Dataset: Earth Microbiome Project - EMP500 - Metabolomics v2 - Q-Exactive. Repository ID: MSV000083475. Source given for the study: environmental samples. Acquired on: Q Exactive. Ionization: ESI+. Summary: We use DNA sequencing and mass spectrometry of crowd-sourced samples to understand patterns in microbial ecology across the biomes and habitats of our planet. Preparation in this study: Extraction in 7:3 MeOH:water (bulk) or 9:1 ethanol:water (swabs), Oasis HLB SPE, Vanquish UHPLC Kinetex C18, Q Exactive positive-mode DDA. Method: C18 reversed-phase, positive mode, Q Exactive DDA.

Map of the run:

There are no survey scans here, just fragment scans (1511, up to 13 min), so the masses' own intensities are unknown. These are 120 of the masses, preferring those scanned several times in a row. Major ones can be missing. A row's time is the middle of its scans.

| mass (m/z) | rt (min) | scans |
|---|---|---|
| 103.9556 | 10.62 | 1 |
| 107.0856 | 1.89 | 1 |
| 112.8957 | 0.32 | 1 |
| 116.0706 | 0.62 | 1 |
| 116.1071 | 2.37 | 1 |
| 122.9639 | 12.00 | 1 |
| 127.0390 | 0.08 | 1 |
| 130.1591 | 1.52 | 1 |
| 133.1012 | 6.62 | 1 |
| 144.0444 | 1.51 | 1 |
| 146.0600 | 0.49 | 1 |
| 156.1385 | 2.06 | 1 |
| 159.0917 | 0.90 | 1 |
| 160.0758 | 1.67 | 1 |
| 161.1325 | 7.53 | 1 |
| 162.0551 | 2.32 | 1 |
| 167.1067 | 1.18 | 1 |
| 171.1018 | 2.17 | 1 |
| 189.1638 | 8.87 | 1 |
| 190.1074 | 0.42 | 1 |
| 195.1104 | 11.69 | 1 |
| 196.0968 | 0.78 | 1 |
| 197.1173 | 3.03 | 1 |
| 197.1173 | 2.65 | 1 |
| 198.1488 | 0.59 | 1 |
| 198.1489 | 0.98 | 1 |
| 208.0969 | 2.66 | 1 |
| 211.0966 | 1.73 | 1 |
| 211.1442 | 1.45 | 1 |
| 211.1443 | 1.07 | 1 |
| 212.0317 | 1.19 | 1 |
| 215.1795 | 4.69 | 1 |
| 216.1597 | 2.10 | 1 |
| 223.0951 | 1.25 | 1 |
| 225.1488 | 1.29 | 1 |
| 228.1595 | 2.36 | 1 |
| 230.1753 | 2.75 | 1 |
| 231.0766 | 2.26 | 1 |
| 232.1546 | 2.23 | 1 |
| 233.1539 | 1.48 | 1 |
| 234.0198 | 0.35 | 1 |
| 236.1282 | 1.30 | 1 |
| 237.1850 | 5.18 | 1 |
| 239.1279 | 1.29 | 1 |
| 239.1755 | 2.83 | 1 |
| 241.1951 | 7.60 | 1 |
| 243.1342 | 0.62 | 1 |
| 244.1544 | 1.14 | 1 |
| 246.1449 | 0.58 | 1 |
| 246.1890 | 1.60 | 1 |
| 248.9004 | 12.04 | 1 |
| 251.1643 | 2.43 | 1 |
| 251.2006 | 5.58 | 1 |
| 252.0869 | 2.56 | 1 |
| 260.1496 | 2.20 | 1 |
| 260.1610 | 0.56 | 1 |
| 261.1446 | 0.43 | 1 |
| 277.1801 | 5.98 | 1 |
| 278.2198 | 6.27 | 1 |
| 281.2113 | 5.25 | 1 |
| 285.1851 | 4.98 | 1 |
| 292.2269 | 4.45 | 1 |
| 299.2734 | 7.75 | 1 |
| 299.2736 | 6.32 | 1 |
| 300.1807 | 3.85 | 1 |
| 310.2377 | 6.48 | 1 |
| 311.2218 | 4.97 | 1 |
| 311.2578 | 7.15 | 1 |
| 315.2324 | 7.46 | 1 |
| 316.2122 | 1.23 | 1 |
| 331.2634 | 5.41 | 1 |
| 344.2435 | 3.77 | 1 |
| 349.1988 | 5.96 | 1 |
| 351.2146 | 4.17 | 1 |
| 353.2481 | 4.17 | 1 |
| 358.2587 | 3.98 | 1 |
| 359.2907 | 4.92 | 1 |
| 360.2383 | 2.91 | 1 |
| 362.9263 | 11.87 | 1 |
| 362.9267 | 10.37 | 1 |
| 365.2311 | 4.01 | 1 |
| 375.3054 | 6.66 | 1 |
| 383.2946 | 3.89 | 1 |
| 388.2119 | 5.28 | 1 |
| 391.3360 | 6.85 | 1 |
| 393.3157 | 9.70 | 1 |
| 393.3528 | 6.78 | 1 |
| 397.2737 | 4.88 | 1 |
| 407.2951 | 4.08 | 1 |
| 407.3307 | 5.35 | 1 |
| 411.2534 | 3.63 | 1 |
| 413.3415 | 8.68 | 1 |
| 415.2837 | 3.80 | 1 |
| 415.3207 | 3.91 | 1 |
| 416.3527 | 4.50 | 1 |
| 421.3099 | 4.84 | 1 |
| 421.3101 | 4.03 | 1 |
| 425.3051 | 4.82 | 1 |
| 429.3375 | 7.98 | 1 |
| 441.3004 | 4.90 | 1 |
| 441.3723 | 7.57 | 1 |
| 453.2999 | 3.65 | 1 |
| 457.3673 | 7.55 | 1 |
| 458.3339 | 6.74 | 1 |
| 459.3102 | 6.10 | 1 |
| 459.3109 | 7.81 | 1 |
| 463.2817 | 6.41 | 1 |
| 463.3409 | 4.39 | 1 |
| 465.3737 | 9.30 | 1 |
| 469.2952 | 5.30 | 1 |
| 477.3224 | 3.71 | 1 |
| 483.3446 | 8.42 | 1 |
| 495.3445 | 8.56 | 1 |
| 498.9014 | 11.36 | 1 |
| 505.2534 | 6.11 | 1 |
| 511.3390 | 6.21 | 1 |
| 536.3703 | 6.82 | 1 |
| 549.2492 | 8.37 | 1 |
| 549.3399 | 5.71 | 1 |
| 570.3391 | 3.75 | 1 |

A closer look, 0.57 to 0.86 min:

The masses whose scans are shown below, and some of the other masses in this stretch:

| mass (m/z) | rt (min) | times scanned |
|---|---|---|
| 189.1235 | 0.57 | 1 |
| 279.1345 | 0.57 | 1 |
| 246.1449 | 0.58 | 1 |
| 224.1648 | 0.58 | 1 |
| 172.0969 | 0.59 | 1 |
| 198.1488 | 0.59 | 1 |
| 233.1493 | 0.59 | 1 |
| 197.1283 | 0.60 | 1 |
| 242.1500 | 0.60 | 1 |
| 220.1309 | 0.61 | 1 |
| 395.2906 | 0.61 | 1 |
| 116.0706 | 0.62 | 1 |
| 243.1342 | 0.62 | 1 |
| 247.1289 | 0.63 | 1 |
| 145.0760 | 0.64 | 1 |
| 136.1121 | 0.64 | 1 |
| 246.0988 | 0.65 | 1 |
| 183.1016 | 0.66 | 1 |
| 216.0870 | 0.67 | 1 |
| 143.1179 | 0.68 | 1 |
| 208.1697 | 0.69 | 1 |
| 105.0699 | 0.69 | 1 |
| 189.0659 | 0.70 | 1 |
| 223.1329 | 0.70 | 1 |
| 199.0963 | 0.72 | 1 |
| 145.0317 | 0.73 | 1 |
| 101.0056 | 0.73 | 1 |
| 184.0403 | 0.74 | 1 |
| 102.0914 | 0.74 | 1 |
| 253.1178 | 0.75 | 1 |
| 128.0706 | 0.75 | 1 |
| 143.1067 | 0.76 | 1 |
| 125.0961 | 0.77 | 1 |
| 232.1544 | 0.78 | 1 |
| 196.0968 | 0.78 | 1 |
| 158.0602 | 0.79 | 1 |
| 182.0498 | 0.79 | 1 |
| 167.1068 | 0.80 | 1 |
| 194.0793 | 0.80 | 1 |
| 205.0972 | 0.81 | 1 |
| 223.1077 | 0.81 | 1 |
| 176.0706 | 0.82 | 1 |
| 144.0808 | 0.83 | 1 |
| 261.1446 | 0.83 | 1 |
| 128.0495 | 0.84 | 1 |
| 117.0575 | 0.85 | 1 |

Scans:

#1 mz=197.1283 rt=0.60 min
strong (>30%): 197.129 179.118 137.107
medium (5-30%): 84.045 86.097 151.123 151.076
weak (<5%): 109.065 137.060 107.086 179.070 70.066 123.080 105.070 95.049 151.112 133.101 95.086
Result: Composition C10H17N2O2+; not identified further. Possibly formed in the source. Confidence 1.00.
Peaks:
  197.129: precursor
  179.118: C10H15N2O+
  151.123: C9H15N2+
  151.076: C9H11O2+
  137.107: C8H13N2+
  137.060: C8H9O2+
  123.080: C8H11O+
  109.065: C7H9O+
  107.086: C8H11+
  105.070: C8H9+
  95.049: C6H7O+
  86.097: C5H12N+
  84.045: C4H6NO+
  70.066: C4H8N+

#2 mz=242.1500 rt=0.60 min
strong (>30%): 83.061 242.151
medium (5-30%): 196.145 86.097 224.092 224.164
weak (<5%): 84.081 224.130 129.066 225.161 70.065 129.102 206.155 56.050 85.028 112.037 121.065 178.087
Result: Composition C11H20N3O3+; not identified further. Confidence 0.99.
Peaks:
  242.151: precursor
  196.145: C10H18N3O+
  86.097: C5H12N+
  83.061: C4H7N2+

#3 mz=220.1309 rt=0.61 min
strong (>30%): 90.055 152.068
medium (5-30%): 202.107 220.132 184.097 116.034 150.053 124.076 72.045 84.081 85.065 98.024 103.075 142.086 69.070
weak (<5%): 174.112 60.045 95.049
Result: Likely formula C11H19NO2 ([M+Na]+, ion C11H19NNaO2+). Another ion of the same compound would help confirm this. Confidence 0.89.
Peaks:
  220.132: precursor
  152.068: C6H11NNaO2+
  150.053: C6H9NNaO2+
  142.086: C7H12NO2+
  124.076: C7H10NO+
  103.075: C5H11O2+
  98.024: C4H4NO2+
  90.055: C3H8NO2+
  85.065: C5H9O+
  84.081: C5H10N+
  72.045: C3H6NO+
  69.070: C5H9+
  60.045: C2H6NO+

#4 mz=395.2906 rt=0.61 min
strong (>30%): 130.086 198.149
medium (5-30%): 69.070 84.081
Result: Composition C22H39N2O4+; not identified further. Confidence 0.97.
Peaks:
  198.149: C11H20NO2+
  130.086: C6H12NO2+
  84.081: C5H10N+
  69.070: C5H9+

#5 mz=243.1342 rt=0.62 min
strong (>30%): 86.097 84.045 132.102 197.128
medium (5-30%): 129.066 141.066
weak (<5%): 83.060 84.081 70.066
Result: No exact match. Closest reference: Pyroglutamylvaline, CC(C)C(NC(=O)C1CCC(=O)N1)C(=O)O ([M+H]+ 229.1183), shifted by +14.0157 (+CH2). So [M+H]+ of C11H18N2O4. Reads as one more CH2 (methylated form or homolog). The formula is firmer than the structure.
Peaks:
  197.128: C10H17N2O2+
  132.102: C6H14NO2+
  129.066: C5H9N2O2+
  86.097: C5H12N+
  84.081: C5H10N+
  84.045: C4H6NO+
  70.066: C4H8N+

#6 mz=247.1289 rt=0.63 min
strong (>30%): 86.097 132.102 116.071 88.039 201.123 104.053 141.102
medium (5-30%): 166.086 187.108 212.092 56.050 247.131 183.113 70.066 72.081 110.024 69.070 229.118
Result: Tentatively Asp-Ile, CCC(C)C(NC(=O)C(N)CC(=O)O)C(=O)O or a related isomer (C10H18N2O5, [M+H]+). Confidence 0.63. Class: Carboxylic acids and derivatives.
Peaks:
  247.131: precursor
  229.118: C10H17N2O4+
  212.092: C10H14NO4+
  201.123: C9H17N2O3+
  187.108: C8H15N2O3+
  183.113: C9H15N2O2+
  166.086: C9H12NO2+
  141.102: C7H13N2O+
  132.102: C6H14NO2+
  116.071: C5H10NO2+
  110.024: C5H4NO2+
  88.039: C3H6NO2+
  86.097: C5H12N+
  72.081: C4H10N+
  70.066: C4H8N+
  69.070: C5H9+
  56.050: C3H6N+

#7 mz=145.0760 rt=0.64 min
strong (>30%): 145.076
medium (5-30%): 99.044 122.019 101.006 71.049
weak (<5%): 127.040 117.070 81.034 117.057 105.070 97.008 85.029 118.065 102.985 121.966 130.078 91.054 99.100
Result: Composition C9H9N2+; not identified further. Another ion of the same compound would help confirm this.

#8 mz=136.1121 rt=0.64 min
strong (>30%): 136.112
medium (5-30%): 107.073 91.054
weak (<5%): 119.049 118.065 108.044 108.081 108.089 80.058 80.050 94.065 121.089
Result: Composition C9H14N+; not identified further. Confidence 1.00.
Peaks:
  136.112: precursor
  108.081: C7H10N+
  107.073: C7H9N+•
  94.065: C6H8N+
  91.054: C7H7+
  80.050: C5H6N+

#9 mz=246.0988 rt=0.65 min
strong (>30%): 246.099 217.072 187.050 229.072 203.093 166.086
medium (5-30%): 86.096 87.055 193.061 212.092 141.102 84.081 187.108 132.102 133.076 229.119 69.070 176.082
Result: Likely formula C11H11N5O2 ([M+H]+, ion C11H12N5O2+). Confidence 0.84.
Ranked candidates for C11H11N5O2 [M+H]+:
  N=C1NC(=O)C(=C2CCNC(=O)c3[nH]ccc32)N1 0.46
  NC1=NC(C2=CCNC(=O)c3[nH]ccc32)C(=O)N1 0.04
  something else 0.50
Peaks:
  246.099: precursor
  229.072: C11H9N4O2+
  217.072: C10H9N4O2+
  203.093: C10H11N4O+
  187.050: C10H7N2O2+
  176.082: C9H10N3O+
  133.076: C8H9N2+
  87.055: C3H7N2O+
  69.070: C5H9+

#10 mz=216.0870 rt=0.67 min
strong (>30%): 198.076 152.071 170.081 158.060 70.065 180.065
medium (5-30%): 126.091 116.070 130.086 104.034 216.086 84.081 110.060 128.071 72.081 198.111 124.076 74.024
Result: Likely formula C9H13NO5 ([M+H]+, ion C9H14NO5+). Confidence 0.76. Class: Carboxylic acids and derivatives.
Peaks:
  216.086: precursor
  198.076: C9H12NO4+
  180.065: C9H10NO3+
  170.081: C8H12NO3+
  152.071: C8H10NO2+
  130.086: C6H12NO2+
  128.071: C6H10NO2+
  126.091: C7H12NO+
  124.076: C7H10NO+
  116.070: C5H10NO2+
  110.060: C6H8NO+
  104.034: C3H6NO3+
  84.081: C5H10N+
  74.024: C2H4NO2+
  72.081: C4H10N+
  70.065: C4H8N+

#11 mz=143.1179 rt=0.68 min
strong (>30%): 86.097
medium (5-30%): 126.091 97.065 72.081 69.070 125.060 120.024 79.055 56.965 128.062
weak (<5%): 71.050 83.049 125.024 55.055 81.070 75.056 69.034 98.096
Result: Composition C7H15N2O+; not identified further. Confidence 0.97.
Peaks:
  126.091: C7H12NO+
  97.065: C6H9O+
  86.097: C5H12N+
  83.049: C5H7O+
  79.055: C6H7+
  72.081: C4H10N+
  71.050: C4H7O+
  69.070: C5H9+

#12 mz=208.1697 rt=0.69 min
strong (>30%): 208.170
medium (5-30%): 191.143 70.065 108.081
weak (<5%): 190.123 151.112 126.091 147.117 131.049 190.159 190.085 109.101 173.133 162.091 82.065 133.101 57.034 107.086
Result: Composition C13H22NO+; not identified further. Confidence 0.93.
Peaks:
  208.170: precursor
  191.143: C13H19O+
  190.159: C13H20N+
  173.133: C13H17+
  151.112: C10H15O+
  126.091: C7H12NO+
  109.101: C8H13+
  108.081: C7H10N+
  107.086: C8H11+
  82.065: C5H8N+
  70.065: C4H8N+
  57.034: C3H5O+

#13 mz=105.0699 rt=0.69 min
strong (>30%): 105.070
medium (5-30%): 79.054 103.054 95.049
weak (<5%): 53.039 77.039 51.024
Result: Composition C8H9+; not identified further.

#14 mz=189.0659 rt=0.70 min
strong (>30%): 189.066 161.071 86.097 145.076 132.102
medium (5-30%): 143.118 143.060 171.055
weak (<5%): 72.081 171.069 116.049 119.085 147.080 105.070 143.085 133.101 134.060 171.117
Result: Likely formula C10H8N2O2 ([M+H]+, ion C10H9N2O2+). Confidence 0.93.
Peaks:
  189.066: precursor
  171.055: C10H7N2O+
  161.071: C9H9N2O+
  145.076: C9H9N2+
  143.060: C9H7N2+

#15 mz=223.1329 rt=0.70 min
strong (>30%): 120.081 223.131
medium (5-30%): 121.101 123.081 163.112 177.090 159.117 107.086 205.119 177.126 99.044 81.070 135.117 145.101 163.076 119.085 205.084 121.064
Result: Neutral losses: C2H4O2 to 163.112. Small ions: 163.112 C11H15O+, 123.081 C8H11O+, 119.085 C9H11+, 107.086 C8H11+, 99.044 C5H7O2+, 81.070 C6H9+.

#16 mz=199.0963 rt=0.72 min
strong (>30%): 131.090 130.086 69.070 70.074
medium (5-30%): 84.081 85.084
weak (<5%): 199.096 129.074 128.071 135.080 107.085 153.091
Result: Small ions: 130.086 C6H12NO2+, 69.070 C5H9+.

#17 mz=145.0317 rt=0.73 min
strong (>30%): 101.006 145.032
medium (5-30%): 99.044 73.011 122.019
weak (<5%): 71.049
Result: Likely formula C6H8O2S ([M+H]+, ion C6H9O2S+). Confidence 0.76.
Ranked candidates for C6H8O2S [M+H]+:
  1-thiophen-3-yloxyethanol, CC(O)Oc1ccsc1 0.09
  2,3,7,7a-tetrahydrothieno[3,4-b][1,4]dioxine, C1=C2OCCOC2CS1 0.03
  something else 0.88
Peaks:
  145.032: precursor
  101.006: C4H5OS+
  99.044: C5H7O2+
  73.011: C3H5S+

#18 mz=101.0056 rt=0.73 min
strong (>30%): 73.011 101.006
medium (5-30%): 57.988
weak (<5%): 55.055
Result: Best ion formula, uncertain: C4H5OS+. Confidence 0.79.
Ranked candidates for C4H6O2S [M+H-H2O]+:
  3-Methylthioacrylic acid, CSC=CC(=O)O 0.11
  something else 0.89
Peaks:
  101.006: precursor
  73.011: C3H5S+

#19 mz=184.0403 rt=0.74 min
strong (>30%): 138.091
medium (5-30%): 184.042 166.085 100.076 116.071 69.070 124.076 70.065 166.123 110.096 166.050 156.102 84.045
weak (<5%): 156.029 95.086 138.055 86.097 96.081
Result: No annotation.

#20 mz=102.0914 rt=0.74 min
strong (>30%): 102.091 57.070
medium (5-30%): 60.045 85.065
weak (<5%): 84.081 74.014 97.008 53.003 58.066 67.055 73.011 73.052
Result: Composition C5H12NO+; not identified further. Confidence 1.00.
Peaks:
  102.091: precursor
  85.065: C5H9O+
  84.081: C5H10N+
  60.045: C2H6NO+
  57.070: C4H9+

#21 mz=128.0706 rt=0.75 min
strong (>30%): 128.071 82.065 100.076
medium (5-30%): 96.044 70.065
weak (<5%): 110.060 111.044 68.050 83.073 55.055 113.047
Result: Composition C6H10NO2+; not identified further. This scan alone may not settle the call. Confidence 0.98.
Peaks:
  128.071: precursor
  110.060: C6H8NO+
  100.076: C5H10NO+
  96.044: C5H6NO+
  82.065: C5H8N+
  70.065: C4H8N+

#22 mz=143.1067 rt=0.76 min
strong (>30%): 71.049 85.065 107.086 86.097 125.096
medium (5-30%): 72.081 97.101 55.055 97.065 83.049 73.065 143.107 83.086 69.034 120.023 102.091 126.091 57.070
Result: Neutral losses: H2O to 125.096, 2 H2O to 107.086, CH2O2 to 97.101, C2H6O to 97.065. Small ions: 125.096 C8H13O+, 102.091 C5H12NO+, 97.101 C7H13+, 97.065 C6H9O+, 86.097 C5H12N+, 85.065 C5H9O+, 83.086 C6H11+, 83.049 C5H7O+, 73.065 C4H9O+, 72.081 C4H10N+, 71.049 C4H7O+, 69.034 C4H5O+, 57.070 C4H9+, 55.055 C4H7+. Commonly read as 86.097 (leucine or isoleucine immonium), though other structures fit.

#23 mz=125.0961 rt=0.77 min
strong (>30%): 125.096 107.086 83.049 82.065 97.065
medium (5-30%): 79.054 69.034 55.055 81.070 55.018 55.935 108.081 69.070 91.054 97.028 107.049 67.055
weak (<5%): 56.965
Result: Likely formula C8H12O ([M+H]+, ion C8H13O+). Confidence 0.82.
Ranked candidates for C8H12O [M+H]+:
  3,6-dimethylcyclohex-3-en-1-one, CC1=CCC(C)C(=O)C1 0.29
  3-methyl-2-methylidenecyclohexan-1-one, C=C1C(=O)CCCC1C 0.11
  3,4-dimethylcyclohex-2-en-1-one, CC1=CC(=O)CCC1C 0.05
  3,5-Dimethyl-2-cyclohexen-1-one, CC1=CC(=O)CC(C)C1 0.04
  something else 0.51
Peaks:
  125.096: precursor
  107.086: C8H11+
  97.065: C6H9O+
  91.054: C7H7+
  83.049: C5H7O+
  81.070: C6H9+
  79.054: C6H7+
  69.070: C5H9+
  69.034: C4H5O+
  67.055: C5H7+
  55.055: C4H7+
  55.018: C3H3O+

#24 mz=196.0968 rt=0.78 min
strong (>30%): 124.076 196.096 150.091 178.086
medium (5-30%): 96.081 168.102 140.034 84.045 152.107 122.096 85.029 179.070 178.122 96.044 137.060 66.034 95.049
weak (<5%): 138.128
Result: Composition C10H14NO3+; not identified further. Confidence 0.99.
Peaks:
  196.096: precursor
  179.070: C10H11O3+
  178.086: C10H12NO2+
  168.102: C9H14NO2+
  152.107: C9H14NO+
  150.091: C9H12NO+
  140.034: C6H6NO3+
  137.060: C8H9O2+
  124.076: C7H10NO+
  122.096: C8H12N+
  96.081: C6H10N+
  96.044: C5H6NO+
  95.049: C6H7O+
  85.029: C4H5O2+
  84.045: C4H6NO+
  66.034: C4H4N+

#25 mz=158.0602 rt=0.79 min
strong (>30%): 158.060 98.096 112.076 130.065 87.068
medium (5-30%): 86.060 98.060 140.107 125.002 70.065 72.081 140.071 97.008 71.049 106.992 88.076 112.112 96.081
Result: Best ion formula, uncertain: C10H8NO+. This scan alone may not settle the call.

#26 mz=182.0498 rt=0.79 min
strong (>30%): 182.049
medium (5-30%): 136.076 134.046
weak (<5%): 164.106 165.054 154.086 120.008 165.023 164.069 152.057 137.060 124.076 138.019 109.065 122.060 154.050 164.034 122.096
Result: Best ion formula, uncertain: C6H8N5S+. This spectrum alone may not be enough to confirm it.

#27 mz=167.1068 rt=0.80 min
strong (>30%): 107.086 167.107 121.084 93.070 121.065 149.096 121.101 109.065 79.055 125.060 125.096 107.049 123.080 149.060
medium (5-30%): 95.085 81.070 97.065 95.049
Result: Neutral losses: H2O to 149.096, C3H6 to 125.060, C2H6O to 121.065, C2H4O2 to 107.086. Small ions: 149.096 C10H13O+, 125.096 C8H13O+, 125.060 C7H9O2+, 123.080 C8H11O+, 121.065 C8H9O+, 109.065 C7H9O+, 107.086 C8H11+, 107.049 C7H7O+, 97.065 C6H9O+, 95.085 C7H11+, 95.049 C6H7O+, 93.070 C7H9+, 81.070 C6H9+, 79.055 C6H7+.

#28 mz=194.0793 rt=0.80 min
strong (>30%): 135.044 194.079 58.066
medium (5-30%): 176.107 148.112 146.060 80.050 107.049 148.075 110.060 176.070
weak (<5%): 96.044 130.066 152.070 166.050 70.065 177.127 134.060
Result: Small ions: 148.075 C9H10NO+, 110.060 C6H8NO+, 107.049 C7H7O+, 80.050 C5H6N+, 58.066 C3H8N+.

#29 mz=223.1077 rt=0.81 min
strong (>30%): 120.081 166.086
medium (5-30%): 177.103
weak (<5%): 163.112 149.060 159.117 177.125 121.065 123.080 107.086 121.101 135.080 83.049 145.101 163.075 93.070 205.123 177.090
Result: [M+H]+ of C11H14N2O3; probably Glycyl-phenylalanine, NCC(=O)NC(Cc1ccccc1)C(=O)O or a near isomer. Confidence 0.89. Class: Carboxylic acids and derivatives.
Peaks:
  177.103: C10H13N2O+
  166.086: C9H12NO2+
  149.060: C9H9O2+
  120.081: C8H10N+

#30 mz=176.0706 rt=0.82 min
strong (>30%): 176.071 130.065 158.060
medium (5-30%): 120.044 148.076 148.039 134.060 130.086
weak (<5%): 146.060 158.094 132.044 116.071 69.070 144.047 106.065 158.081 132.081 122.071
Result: Likely formula C10H9NO2 ([M+H]+, ion C10H10NO2+). Confidence 0.90.
Peaks:
  176.071: precursor
  158.060: C10H8NO+
  148.076: C9H10NO+
  148.039: C8H6NO2+
  146.060: C9H8NO+
  134.060: C8H8NO+
  132.044: C8H6NO+
  130.065: C9H8N+
  120.044: C7H6NO+

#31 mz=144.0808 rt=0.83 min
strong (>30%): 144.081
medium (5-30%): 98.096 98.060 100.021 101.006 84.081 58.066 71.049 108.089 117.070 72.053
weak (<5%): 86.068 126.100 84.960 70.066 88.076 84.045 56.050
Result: Best ion formula, uncertain: C10H10N+. This scan alone may not settle the call.

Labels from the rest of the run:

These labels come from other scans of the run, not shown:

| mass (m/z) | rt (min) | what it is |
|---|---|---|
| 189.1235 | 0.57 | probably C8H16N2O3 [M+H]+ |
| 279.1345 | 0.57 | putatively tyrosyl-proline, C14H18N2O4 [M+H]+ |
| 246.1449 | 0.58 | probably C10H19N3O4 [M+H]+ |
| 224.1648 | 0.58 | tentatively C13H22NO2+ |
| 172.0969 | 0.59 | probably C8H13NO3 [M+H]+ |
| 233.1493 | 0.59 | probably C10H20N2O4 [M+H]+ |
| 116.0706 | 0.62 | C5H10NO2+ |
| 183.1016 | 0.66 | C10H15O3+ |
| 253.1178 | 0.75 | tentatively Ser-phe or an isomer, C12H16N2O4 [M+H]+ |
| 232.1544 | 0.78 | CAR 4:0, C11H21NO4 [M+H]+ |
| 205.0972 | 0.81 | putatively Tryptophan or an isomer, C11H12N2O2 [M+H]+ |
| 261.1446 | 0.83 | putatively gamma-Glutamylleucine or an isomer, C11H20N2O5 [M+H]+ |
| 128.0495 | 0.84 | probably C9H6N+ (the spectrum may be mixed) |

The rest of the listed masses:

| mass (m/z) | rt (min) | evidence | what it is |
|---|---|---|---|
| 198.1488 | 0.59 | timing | probably [M+H]+ of the molecule that gives 220.1309 (C11H19NO2) |
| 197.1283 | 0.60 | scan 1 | C10H17N2O2+ |
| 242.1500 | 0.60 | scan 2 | C11H20N3O3+ |
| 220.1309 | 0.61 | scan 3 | probably C11H19NO2 [M+Na]+ |
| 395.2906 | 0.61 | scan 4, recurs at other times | C22H39N2O4+ (perhaps background, or a peak's tail) |
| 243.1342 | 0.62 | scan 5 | probably C11H18N2O4 [M+H]+ |
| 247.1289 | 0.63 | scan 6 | tentatively Asp-Ile or an isomer, C10H18N2O5 [M+H]+ |
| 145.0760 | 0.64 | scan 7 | probably C9H9N2+ |
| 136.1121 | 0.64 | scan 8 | C9H14N+ |
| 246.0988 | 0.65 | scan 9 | probably C11H11N5O2 [M+H]+ |
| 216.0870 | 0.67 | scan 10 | probably C9H13NO5 [M+H]+ |
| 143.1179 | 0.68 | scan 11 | C7H15N2O+ |
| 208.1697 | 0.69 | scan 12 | C13H22NO+ |
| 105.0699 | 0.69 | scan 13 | probably C8H9+ |
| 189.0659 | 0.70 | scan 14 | probably C10H8N2O2 [M+H]+ |
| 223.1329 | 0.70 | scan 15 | unknown |
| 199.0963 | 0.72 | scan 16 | unknown |
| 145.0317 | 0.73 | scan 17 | probably C6H8O2S [M+H]+ |
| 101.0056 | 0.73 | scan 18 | tentatively C4H5OS+ |
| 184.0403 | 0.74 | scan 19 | unknown |
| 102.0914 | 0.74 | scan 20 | C5H12NO+ |
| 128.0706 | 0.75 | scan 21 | probably C6H10NO2+ |
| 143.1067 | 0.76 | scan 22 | unknown |
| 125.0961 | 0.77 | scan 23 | probably C8H12O [M+H]+ |
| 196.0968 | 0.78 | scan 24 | C10H14NO3+ |
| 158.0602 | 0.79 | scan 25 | tentatively C10H8NO+ |
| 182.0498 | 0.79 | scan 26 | tentatively C6H8N5S+ |
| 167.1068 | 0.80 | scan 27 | unknown |
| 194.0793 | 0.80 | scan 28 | unknown |
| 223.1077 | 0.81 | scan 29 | likely Glycyl-phenylalanine or an isomer, C11H14N2O3 [M+H]+ |
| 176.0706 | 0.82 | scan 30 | probably C10H9NO2 [M+H]+ |
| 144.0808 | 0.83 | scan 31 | tentatively C10H10N+ |
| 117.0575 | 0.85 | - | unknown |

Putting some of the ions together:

- At 0.61 min, 2 masses probably come from one molecule, C11H19NO2: 220.1309 [M+Na]+ and 198.1488 [M+H]+.